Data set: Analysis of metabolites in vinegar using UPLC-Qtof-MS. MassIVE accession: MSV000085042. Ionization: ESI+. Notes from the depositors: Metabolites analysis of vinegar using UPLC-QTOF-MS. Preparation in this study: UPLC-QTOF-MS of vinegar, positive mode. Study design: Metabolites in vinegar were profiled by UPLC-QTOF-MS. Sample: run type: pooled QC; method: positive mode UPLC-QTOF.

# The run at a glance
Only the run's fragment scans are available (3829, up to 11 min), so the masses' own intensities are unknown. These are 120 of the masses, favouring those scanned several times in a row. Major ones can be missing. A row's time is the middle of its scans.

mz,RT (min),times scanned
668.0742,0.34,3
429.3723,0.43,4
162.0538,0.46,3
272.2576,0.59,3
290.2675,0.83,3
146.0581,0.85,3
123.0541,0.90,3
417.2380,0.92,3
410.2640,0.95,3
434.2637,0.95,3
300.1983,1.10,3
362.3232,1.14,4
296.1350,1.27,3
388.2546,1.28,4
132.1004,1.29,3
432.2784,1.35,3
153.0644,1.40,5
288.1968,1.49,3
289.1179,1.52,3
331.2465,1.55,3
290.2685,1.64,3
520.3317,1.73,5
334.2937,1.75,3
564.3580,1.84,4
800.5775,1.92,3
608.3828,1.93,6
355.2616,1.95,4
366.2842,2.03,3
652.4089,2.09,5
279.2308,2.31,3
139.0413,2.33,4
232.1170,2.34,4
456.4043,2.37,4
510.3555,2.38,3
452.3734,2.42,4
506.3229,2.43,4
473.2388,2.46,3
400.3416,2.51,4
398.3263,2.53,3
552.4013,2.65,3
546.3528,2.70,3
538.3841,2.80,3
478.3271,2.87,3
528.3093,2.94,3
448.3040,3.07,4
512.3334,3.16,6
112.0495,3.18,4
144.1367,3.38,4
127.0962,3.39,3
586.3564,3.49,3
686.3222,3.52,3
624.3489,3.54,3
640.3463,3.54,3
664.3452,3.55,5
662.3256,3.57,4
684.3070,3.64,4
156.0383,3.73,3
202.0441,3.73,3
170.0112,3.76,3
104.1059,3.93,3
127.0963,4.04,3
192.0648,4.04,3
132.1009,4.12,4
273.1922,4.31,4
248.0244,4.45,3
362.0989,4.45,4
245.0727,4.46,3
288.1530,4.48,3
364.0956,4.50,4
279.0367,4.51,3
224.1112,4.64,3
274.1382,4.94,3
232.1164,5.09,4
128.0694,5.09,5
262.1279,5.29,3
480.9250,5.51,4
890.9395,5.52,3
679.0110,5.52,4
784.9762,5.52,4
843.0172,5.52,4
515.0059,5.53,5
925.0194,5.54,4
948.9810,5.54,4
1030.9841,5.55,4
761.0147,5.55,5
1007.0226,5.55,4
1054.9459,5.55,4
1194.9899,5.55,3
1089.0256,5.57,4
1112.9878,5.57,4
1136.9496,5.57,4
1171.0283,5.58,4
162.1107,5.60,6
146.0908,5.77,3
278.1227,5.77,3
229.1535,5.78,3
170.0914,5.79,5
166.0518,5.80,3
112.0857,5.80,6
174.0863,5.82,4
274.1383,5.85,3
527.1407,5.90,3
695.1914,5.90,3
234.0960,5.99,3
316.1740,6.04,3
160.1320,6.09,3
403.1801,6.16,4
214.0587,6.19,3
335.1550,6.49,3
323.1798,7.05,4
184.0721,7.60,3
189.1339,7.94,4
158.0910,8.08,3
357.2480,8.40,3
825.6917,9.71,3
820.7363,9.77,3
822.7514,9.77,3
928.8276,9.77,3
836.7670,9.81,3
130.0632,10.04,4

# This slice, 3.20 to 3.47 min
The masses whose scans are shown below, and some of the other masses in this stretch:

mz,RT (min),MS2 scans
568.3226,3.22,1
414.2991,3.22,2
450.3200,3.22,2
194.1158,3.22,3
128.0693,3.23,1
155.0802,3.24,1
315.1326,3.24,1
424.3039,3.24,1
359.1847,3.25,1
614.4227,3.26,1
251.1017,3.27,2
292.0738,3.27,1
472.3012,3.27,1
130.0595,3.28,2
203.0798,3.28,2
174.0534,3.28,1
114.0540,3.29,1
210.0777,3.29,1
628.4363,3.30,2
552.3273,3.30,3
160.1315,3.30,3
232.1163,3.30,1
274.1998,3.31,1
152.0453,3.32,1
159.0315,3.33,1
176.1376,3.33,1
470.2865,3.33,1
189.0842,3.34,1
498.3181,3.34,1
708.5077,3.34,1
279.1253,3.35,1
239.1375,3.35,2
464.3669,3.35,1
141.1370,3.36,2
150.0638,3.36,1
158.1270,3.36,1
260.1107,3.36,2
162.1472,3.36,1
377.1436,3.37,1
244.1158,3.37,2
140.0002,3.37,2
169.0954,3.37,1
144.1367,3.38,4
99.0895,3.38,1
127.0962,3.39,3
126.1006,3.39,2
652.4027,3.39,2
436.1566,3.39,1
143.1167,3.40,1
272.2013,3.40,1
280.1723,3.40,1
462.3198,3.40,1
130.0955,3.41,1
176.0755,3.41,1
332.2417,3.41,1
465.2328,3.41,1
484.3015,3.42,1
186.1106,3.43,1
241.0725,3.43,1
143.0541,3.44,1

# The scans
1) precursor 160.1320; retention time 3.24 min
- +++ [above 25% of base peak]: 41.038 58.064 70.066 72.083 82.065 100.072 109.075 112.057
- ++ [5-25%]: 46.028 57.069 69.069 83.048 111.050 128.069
Ion formula probably C8H18NO2+.
Peak assignments:
m/z 41.038 C3H5+
m/z 46.028 CH4NO+
m/z 57.069 C4H9+
m/z 58.064 C3H8N+
m/z 69.069 C5H9+
m/z 70.066 C4H8N+
m/z 82.065 C5H8N+
m/z 83.048 C5H7O+

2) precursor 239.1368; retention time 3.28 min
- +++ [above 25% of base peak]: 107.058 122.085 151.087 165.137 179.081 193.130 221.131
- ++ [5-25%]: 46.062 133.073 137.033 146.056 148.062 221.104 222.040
Neutral losses: CH2O2 to 193.130, C2H2O3 to 165.137. No formula scored well. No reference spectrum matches.

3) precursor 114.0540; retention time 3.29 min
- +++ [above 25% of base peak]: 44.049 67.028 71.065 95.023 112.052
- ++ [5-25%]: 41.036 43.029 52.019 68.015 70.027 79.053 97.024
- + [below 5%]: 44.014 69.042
Ion formula probably C5H8NO2+. Much of the strong signal is not assigned to this ion.

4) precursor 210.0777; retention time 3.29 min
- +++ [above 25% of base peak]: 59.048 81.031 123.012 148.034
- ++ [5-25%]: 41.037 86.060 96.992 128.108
By mass alone: 86.060 C4H8NO+, 59.048 C3H7O+, 41.037 C3H5+. No formula scored well. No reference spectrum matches.

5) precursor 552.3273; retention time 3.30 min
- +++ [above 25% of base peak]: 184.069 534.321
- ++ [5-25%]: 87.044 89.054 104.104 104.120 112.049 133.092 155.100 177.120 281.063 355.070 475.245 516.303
Neutral losses: H2O to 534.321, 2 H2O to 516.303. By mass alone: 87.044 C4H7O2+. No formula scored well. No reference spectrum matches.

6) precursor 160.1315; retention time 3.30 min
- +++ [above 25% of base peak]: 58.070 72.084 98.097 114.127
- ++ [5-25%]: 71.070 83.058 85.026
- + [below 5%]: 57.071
Composition C8H18NO2+; not identified further. Class: Carboxylic acids and derivatives.
Peak assignments:
m/z 57.071 C4H9+
m/z 85.026 C4H5O2+
m/z 98.097 C6H12N+
m/z 114.127 C7H16N+

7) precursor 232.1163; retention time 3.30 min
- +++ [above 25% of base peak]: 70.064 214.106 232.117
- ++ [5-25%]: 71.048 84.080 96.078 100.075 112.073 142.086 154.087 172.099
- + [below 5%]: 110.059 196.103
Composition C10H18NO5+; not identified further.
Peak assignments:
m/z 70.064 C4H8N+
m/z 71.048 C4H7O+
m/z 84.080 C5H10N+
m/z 100.075 C5H10NO+
m/z 110.059 C6H8NO+
m/z 142.086 C7H12NO2+
m/z 154.087 C8H12NO2+
m/z 214.106 C10H16NO4+
m/z 232.117 C10H18NO5+ (precursor)

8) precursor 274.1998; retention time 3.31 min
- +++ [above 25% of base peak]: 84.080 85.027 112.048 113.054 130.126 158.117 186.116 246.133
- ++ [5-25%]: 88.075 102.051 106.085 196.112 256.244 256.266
By mass alone: 106.085 C4H12NO2+, 88.075 C4H10NO+, 84.080 C5H10N+. Possible markers: 84.080 (lysine or pipecolate immonium). No formula scored well. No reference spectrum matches.

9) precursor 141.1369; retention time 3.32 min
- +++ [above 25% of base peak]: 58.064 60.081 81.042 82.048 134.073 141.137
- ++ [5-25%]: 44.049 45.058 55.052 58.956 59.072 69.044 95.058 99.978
Ion formula probably C8H17N2+.
Peak assignments:
m/z 44.049 C2H6N+
m/z 55.052 C4H7+
m/z 58.064 C3H8N+
m/z 60.081 C3H10N+
m/z 69.044 C3H5N2+
m/z 141.137 C8H17N2+ (precursor)

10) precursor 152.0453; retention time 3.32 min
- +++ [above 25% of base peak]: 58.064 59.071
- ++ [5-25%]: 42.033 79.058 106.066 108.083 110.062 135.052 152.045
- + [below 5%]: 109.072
By mass alone: 58.064 C3H8N+, 42.033 C2H4N+. Ranked ion formulas (unconfirmed): C4H11NO3P+, score 0.22. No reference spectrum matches.

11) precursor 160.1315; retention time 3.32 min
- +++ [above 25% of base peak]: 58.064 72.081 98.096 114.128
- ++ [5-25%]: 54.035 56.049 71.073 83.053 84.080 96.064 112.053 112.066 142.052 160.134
Composition C8H18NO2+; not identified further. Class: Carboxylic acids and derivatives.
Peak assignments:
m/z 54.035 C3H4N+
m/z 56.049 C3H6N+
m/z 58.064 C3H8N+
m/z 72.081 C4H10N+
m/z 84.080 C5H10N+
m/z 98.096 C6H12N+
m/z 114.128 C7H16N+

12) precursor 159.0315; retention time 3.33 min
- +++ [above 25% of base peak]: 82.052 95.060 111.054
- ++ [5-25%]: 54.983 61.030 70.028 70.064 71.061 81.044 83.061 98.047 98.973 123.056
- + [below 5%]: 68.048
Ion formula probably C6H8ClN2O+.
Peak assignments:
m/z 68.048 C4H6N+
m/z 70.028 C3H4NO+
m/z 70.064 C4H8N+
m/z 71.061 C3H7N2+
m/z 81.044 C4H5N2+
m/z 83.061 C4H7N2+
m/z 95.060 C5H7N2+
m/z 98.973 C3ClN2+
m/z 111.054 C5H7N2O+
m/z 123.056 C6H7N2O+

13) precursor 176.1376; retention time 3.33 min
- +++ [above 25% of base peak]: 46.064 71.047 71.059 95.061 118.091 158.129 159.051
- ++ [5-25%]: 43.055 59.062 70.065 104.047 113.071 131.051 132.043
Ion formula probably C7H18N3O2+. Another ion of the same compound would help confirm this.
Peak assignments:
m/z 43.055 C3H7+
m/z 46.064 C2H8N+
m/z 59.062 C2H7N2+
m/z 70.065 C4H8N+
m/z 71.059 C3H7N2+
m/z 95.061 C5H7N2+
m/z 113.071 C5H9N2O+
m/z 158.129 C7H16N3O+

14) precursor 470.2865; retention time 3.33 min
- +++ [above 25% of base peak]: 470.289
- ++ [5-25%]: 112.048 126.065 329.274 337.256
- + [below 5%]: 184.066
Ion formula probably C26H41NNaO5+. Another ion of the same compound would help confirm this.

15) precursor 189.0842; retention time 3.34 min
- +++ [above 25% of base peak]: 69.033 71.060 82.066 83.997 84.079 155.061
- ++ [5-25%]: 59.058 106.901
By mass alone: 84.079 C5H10N+. Possible markers: 84.079 (lysine or pipecolate immonium). No formula scored well. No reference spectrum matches.

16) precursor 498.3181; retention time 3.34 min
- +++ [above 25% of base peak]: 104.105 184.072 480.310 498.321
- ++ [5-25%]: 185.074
Neutral losses: H2O to 480.310. By mass alone: 104.105 C5H14NO+. Possible markers: 104.105 (choline). No formula scored well. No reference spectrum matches.

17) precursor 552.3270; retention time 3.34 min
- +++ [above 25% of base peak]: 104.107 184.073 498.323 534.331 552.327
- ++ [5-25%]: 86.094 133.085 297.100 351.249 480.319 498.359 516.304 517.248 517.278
Neutral losses: 2 H2O to 516.304. By mass alone: 104.107 C5H14NO+. Possible markers: 104.107 (choline). No formula scored well. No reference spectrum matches.

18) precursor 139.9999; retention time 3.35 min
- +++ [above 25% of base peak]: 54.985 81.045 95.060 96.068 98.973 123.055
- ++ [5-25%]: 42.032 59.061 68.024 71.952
No formula scored well. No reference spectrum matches.

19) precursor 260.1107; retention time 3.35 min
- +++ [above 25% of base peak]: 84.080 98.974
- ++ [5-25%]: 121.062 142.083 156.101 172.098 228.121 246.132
Neutral losses: C6H8O6 to 84.080. By mass alone: 84.080 C5H10N+. Possible markers: 84.080 (lysine or pipecolate immonium). No formula scored well. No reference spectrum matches.

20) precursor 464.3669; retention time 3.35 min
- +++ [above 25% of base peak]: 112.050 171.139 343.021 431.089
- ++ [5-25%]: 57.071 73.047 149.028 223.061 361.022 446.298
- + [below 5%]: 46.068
By mass alone: 171.139 C10H19O2+, 57.071 C4H9+. No formula scored well. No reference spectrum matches.

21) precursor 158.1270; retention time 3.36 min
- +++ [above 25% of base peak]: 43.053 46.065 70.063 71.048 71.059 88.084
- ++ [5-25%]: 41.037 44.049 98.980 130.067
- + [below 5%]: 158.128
Ion C7H16N3O+, likely [M+H]+ of C7H15N3O; structure open.
Peak assignments:
m/z 41.037 C3H5+
m/z 43.053 C3H7+
m/z 44.049 C2H6N+
m/z 46.065 C2H8N+
m/z 70.063 C4H8N+
m/z 71.048 C4H7O+
m/z 71.059 C3H7N2+
m/z 158.128 C7H16N3O+ (precursor)

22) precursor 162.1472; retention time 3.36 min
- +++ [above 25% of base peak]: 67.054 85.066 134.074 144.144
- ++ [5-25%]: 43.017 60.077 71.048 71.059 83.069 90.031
Ion formula probably C8H20NO2+. Another ion of the same compound would help confirm this.

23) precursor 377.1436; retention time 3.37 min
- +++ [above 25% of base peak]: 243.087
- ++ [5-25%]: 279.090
Likely Riboflavin, Cc1cc2nc3c(=O)[nH]c(=O)nc-3n(CC(O)C(O)C(O)CO)c2cc1C (C17H20N4O6, [M+H]+). Class: Pteridines and derivatives.
Candidates for C17H20N4O6 [M+H]+, with the chance of each:
Riboflavin, Cc1cc2nc3c(=O)[nH]c(=O)nc-3n(CC(O)C(O)C(O)CO)c2cc1C, p=71%
Cc1ccc2c(nc3c(=O)[nH]c(=O)nc-3n2CC(O)C(O)C(O)CO)c1C, p=11%
none of these, p=18%

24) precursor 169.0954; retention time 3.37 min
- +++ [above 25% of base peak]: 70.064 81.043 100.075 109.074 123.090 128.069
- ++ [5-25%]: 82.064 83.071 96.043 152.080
Composition C8H13N2O2+; not identified further.
Peak assignments:
m/z 70.064 C4H8N+
m/z 81.043 C4H5N2+
m/z 82.064 C5H8N+
m/z 96.043 C5H6NO+
m/z 100.075 C5H10NO+
m/z 109.074 C6H9N2+
m/z 123.090 C7H11N2+
m/z 128.069 C6H10NO2+

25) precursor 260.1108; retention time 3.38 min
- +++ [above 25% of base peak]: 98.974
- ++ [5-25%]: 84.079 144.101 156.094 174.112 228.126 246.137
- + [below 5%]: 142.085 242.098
Neutral losses: C3H2O3 to 174.112, C6H8O6 to 84.079. By mass alone: 84.079 C5H10N+. Possible markers: 84.079 (lysine or pipecolate immonium). No formula scored well. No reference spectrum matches.

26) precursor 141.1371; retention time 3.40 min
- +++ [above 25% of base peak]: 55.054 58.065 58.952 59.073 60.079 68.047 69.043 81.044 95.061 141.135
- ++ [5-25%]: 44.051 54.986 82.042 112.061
By mass alone: 69.043 C3H5N2+, 60.079 C3H10N+, 58.065 C3H8N+, 55.054 C4H7+. No formula scored well. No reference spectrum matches.

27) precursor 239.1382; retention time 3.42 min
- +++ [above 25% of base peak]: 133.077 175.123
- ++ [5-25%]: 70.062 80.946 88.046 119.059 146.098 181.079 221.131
Neutral losses: CH2O2 + H2O to 175.123. Ranked ion formulas (unconfirmed): C10H24O4P+, score 0.28. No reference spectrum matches.

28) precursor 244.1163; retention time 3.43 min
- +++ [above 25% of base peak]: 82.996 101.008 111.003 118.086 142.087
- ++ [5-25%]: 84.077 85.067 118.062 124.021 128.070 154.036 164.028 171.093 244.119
By mass alone: 118.086 C5H12NO2+. No formula scored well. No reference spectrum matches.

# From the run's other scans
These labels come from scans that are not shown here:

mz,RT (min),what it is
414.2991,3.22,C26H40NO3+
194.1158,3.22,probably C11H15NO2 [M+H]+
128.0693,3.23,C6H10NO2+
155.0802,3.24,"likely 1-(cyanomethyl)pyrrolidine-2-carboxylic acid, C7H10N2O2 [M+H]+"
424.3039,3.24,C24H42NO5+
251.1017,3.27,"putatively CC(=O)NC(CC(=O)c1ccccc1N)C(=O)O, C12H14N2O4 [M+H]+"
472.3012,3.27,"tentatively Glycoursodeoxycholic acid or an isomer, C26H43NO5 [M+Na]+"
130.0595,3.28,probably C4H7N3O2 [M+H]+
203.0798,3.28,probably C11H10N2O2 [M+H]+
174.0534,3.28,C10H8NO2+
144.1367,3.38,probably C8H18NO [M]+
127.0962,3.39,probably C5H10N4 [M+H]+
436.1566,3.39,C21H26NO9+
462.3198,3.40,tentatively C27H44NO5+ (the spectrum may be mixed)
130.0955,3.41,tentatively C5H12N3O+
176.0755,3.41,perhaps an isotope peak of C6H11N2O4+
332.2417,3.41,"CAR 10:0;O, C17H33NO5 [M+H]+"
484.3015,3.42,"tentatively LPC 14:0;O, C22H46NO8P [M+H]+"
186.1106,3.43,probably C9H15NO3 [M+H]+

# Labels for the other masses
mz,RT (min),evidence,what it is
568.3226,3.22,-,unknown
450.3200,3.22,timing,probably [M+H]+ of the molecule that gives 472.3012 (tentatively Glycoursodeoxycholic acid or an isomer)
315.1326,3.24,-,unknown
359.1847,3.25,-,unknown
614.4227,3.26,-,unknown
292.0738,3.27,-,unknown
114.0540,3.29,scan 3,tentatively C5H8NO2+ (the spectrum may be mixed)
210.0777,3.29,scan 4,unknown
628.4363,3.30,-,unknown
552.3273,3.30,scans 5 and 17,unknown
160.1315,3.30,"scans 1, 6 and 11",tentatively C8H18NO2+
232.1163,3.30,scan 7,C10H18NO5+
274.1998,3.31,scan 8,unknown
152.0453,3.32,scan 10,unknown
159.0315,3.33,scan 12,tentatively C6H8ClN2O+
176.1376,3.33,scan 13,tentatively C7H18N3O2+
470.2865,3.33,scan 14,tentatively C26H41NNaO5+
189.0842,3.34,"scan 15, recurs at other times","unknown (perhaps background, or a peak's tail)"
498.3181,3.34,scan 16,unknown
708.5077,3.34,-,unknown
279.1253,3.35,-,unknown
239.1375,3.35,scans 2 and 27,unknown
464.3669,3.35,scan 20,unknown
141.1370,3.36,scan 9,tentatively C8H17N2+
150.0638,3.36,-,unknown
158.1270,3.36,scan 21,probably C7H15N3O [M+H]+
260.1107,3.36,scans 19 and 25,unknown
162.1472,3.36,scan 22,tentatively C8H20NO2+
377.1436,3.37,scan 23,"likely Riboflavin, C17H20N4O6 [M+H]+"
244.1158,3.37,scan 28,unknown
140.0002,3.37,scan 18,unknown
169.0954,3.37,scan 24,C8H13N2O2+
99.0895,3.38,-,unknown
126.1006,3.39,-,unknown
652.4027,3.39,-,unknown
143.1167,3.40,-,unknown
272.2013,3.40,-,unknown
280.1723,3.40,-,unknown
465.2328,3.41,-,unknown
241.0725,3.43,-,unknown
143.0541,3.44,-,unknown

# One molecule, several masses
- At 3.27 min, 2 masses probably come from one molecule, tentatively Glycoursodeoxycholic acid or an isomer (C26H43NO5): 472.3012 [M+Na]+ and 450.3200 [M+H]+.